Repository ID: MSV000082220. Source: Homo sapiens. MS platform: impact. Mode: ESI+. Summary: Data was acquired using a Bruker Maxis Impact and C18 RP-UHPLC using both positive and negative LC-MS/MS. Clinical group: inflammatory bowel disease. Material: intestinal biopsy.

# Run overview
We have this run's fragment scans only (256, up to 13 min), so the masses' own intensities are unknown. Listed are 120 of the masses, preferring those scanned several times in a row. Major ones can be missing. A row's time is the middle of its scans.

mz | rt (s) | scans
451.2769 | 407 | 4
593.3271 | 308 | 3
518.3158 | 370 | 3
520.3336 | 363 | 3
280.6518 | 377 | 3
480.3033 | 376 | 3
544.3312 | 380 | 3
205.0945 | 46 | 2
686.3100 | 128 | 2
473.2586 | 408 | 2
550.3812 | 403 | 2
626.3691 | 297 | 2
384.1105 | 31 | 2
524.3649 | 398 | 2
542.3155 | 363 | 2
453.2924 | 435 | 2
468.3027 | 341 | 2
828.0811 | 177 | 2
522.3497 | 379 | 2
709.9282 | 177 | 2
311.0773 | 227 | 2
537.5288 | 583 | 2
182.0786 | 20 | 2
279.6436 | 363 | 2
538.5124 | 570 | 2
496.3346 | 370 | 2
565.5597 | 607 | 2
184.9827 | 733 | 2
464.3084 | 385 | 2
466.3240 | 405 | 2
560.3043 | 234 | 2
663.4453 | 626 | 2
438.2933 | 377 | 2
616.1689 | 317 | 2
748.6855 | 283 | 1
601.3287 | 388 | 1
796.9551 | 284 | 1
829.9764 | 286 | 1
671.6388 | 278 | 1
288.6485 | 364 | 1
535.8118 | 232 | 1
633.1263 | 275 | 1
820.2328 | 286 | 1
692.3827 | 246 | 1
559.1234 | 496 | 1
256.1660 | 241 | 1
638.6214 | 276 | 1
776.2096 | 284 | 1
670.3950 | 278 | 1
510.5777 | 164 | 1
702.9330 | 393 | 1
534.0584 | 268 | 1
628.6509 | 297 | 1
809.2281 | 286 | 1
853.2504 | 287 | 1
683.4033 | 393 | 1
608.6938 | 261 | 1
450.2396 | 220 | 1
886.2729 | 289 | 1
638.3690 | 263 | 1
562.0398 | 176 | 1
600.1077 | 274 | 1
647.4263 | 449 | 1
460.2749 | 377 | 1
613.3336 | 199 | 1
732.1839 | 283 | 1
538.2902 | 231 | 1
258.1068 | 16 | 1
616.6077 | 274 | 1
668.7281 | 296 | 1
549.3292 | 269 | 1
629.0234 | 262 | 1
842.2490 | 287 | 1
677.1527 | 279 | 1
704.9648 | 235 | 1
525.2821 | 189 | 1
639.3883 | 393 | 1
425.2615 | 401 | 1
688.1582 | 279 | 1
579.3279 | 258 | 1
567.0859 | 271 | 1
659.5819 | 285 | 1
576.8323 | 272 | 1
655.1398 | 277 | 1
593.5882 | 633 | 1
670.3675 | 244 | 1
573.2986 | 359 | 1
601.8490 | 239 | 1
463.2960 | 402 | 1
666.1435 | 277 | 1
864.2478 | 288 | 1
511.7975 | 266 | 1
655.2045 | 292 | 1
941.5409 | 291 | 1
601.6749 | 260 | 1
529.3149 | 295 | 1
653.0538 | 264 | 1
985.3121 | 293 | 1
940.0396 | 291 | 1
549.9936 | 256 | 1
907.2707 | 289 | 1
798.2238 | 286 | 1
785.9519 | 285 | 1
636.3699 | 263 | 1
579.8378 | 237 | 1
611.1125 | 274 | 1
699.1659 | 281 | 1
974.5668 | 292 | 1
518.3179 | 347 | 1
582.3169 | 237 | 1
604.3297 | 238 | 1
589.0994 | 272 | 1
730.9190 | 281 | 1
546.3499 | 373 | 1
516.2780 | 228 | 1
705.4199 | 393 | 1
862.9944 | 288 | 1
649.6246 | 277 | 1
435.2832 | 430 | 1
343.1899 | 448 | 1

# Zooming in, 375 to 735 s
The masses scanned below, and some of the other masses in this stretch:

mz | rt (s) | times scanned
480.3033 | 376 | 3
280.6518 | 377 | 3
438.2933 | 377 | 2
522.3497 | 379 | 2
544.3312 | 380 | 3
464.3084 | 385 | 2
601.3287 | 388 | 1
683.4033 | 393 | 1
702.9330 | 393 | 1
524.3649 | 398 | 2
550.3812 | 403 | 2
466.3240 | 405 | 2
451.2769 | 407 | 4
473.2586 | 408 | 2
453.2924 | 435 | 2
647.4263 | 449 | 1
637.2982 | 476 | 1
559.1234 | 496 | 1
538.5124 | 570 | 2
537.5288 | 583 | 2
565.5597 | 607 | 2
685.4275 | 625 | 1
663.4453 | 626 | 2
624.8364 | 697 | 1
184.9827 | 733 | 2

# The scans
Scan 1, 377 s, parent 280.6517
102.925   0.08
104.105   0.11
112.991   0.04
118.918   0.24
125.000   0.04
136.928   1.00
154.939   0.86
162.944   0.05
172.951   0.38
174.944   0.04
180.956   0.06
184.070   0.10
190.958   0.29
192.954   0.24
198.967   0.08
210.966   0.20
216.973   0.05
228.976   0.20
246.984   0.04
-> Likely inorganic or metal-containing ion. (p = 0.80)

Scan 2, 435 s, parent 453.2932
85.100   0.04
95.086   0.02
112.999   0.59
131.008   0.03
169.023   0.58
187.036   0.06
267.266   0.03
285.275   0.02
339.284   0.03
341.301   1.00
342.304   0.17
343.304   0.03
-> [M+H]+ of C22H45O7P; a weak lead is CCCCCCCCCCCCCCCCCC(=O)OCC(O)COP(=O)(O)OC or something close to it. (p = 0.56). Likely class: Glycerophospholipids. A better scan would help confirm this.
Assigned peaks: 341.301 = C21H41O3+ (CH5O4P lost) | 187.036 = C4H12O6P+ | 112.999 = CH6O4P+

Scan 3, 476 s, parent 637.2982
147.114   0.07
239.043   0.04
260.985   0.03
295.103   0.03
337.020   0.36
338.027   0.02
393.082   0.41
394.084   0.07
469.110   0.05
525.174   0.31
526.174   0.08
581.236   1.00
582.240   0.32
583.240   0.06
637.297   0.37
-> Tentative composition C33H51O8P2+. (p = 0.58).
Chance of each structure for C33H50O8P2 [M+H]+: CC(C)(C)c1ccc(OP2(=O)OCC3(CO2)COP(=O)(Oc2ccc(C(C)(C)C)cc2C(C)(C)C)OC3)c(C(C)(C)C)c1: 0.47 | something else: 0.53
Assigned peaks: 637.297 = C33H51O8P2+ (precursor) | 581.236 = C29H43O8P2+ (C4H8 lost) | 525.174 = C25H35O8P2+ (C8H16 lost) | 393.082 = C15H23O8P2+ | 239.043 = C4H17O7P2+

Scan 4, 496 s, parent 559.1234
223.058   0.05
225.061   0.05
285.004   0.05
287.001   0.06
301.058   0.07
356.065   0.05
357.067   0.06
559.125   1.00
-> Likely siloxane background ion. A better scan would help confirm this. (p = 0.85)

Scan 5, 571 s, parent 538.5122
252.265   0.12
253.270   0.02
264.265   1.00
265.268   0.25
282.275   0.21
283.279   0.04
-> The ion is C34H68NO3+. A better scan would help confirm this. Much of the strong signal is not assigned to this ion.

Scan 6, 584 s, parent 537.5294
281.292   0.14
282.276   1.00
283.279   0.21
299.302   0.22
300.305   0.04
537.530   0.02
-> [M+H]+ of C34H68N2O2; a weak lead is N-[2-(hexadecanoylamino)ethyl]hexadecanamide, CCCCCCCCCCCCCCCC(=O)NCCNC(=O)CCCCCCCCCCCCCCC or something close to it. (p = 0.68). Likely class: Fatty Acyls.
Assigned peaks: 537.530 = C34H69N2O2+ (precursor) | 299.302 = C18H39N2O+ | 282.276 = C18H36NO+ | 281.292 = C18H37N2+

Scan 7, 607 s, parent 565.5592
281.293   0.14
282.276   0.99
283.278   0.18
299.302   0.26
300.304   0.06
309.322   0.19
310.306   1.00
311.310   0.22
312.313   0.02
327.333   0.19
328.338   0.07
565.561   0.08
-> Likely N-[2-(hexadecanoylamino)ethyl]octadecanamide, CCCCCCCCCCCCCCCCCC(=O)NCCNC(=O)CCCCCCCCCCCCCCC or a close isomer (C36H72N2O2, [M+H]+). (p = 0.73).
Assigned peaks: 565.561 = C36H73N2O2+ (precursor) | 327.333 = C20H43N2O+ | 310.306 = C20H40NO+ | 309.322 = C20H41N2+ | 299.302 = C18H39N2O+ | 282.276 = C18H36NO+ | 281.293 = C18H37N2+

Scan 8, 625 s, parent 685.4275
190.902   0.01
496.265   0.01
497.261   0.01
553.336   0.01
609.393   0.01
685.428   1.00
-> [M+Na]+ of C42H63O4P, probably Tris(2,4-di-tert-butylphenyl)phosphate, CC(C)(C)c1ccc(OP(=O)(Oc2ccc(C(C)(C)C)cc2C(C)(C)C)Oc2ccc(C(C)(C)C)cc2C(C)(C)C)c(C(C)(C)C)c1. This ion alone may not settle the call. (p = 0.71).
Assigned peaks: 685.428 = C42H63NaO4P+ (precursor) | 553.336 = C32H51NaO4P+ (C10H12 lost)

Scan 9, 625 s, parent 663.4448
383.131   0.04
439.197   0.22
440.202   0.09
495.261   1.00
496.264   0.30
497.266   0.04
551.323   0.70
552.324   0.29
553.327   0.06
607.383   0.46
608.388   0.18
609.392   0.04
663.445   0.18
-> Comes out with scan 8, and the two masses fit one molecule, C42H63O4P, as [M+Na]+ there and [M+H]+ here. [M+H]+ of C42H63O4P, probably Tris(2,4-di-tert-butylphenyl)phosphate, CC(C)(C)c1ccc(OP(=O)(Oc2ccc(C(C)(C)C)cc2C(C)(C)C)Oc2ccc(C(C)(C)C)cc2C(C)(C)C)c(C(C)(C)C)c1. (p = 0.84).
Chance of each structure for C42H63O4P [M+H]+: Tris(2,4-di-tert-butylphenyl)phosphate, CC(C)(C)c1ccc(OP(=O)(Oc2ccc(C(C)(C)C)cc2C(C)(C)C)Oc2ccc(C(C)(C)C)cc2C(C)(C)C)c(C(C)(C)C)c1: 0.84 | something else: 0.16
Assigned peaks: 663.445 = C42H64O4P+ (precursor) | 607.383 = C38H56O4P+ (C4H8 lost) | 551.323 = C34H48O4P+ (C8H16 lost) | 495.261 = C30H40O4P+ (C12H24 lost)

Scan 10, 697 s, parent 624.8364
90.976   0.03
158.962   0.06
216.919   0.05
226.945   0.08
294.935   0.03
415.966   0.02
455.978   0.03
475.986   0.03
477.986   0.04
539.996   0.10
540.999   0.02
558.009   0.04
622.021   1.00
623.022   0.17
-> Likely inorganic or metal-containing ion. (p = 0.80)

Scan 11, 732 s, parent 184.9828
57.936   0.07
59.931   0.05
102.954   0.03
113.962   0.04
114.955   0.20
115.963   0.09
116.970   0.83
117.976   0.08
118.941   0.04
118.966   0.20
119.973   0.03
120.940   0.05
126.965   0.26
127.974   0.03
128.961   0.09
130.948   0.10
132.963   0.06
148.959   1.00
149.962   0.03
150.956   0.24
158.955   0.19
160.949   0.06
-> Likely inorganic or metal-containing ion. (p = 0.80)

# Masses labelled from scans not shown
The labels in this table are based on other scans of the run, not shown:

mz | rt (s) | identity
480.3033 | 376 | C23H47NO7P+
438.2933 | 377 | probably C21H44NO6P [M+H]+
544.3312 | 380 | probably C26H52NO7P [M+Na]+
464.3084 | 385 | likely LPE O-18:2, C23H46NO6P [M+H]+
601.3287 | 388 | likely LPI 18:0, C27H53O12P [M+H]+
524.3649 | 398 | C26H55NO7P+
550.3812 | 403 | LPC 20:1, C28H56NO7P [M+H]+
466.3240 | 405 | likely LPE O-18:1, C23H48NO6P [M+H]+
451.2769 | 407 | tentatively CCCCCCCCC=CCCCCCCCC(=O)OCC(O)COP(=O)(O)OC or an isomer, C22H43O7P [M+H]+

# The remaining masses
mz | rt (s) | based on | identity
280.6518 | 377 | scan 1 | probably an inorganic or metal-containing ion
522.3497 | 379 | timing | probably [M+H]+ of the molecule that gives 544.3312 (C26H52NO7P)
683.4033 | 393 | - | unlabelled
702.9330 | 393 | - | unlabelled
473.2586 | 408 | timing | probably [M+Na]+ of the molecule that gives 451.2769 (tentatively CCCCCCCCC=CCCCCCCCC(=O)OCC(O)COP(=O)(O)OC or an isomer)
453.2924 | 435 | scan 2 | tentatively CCCCCCCCCCCCCCCCCC(=O)OCC(O)COP(=O)(O)OC or an isomer, C22H45O7P [M+H]+
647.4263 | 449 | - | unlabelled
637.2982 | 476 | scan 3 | tentatively C33H51O8P2+
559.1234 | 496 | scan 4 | probably a siloxane background ion
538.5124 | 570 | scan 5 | probably C34H68NO3+ (the spectrum may be mixed)
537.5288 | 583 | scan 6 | tentatively N-[2-(hexadecanoylamino)ethyl]hexadecanamide or an isomer, C34H68N2O2 [M+H]+, usually a lab contaminant
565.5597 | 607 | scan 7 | likely N-[2-(hexadecanoylamino)ethyl]octadecanamide or an isomer, C36H72N2O2 [M+H]+, usually a lab contaminant
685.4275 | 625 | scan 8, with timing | probably [M+Na]+ of the molecule that gives 663.4453 (likely Tris(2,4-di-tert-butylphenyl)phosphate), usually a lab contaminant
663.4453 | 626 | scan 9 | likely Tris(2,4-di-tert-butylphenyl)phosphate, C42H63O4P [M+H]+, usually a lab contaminant
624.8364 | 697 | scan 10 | probably an inorganic or metal-containing ion
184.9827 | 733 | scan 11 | probably an inorganic or metal-containing ion

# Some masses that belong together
- At 380 s, 2 masses probably come from one molecule, C26H52NO7P: 544.3312 [M+Na]+ and 522.3497 [M+H]+.
- At 407 s, 2 masses probably come from one molecule, tentatively CCCCCCCCC=CCCCCCCCC(=O)OCC(O)COP(=O)(O)OC or an isomer (C22H43O7P): 451.2769 [M+H]+ and 473.2586 [M+Na]+.
- At 626 s, 2 masses probably come from one molecule, likely Tris(2,4-di-tert-butylphenyl)phosphate (C42H63O4P), usually a lab contaminant: 663.4453 [M+H]+ and 685.4275 [M+Na]+.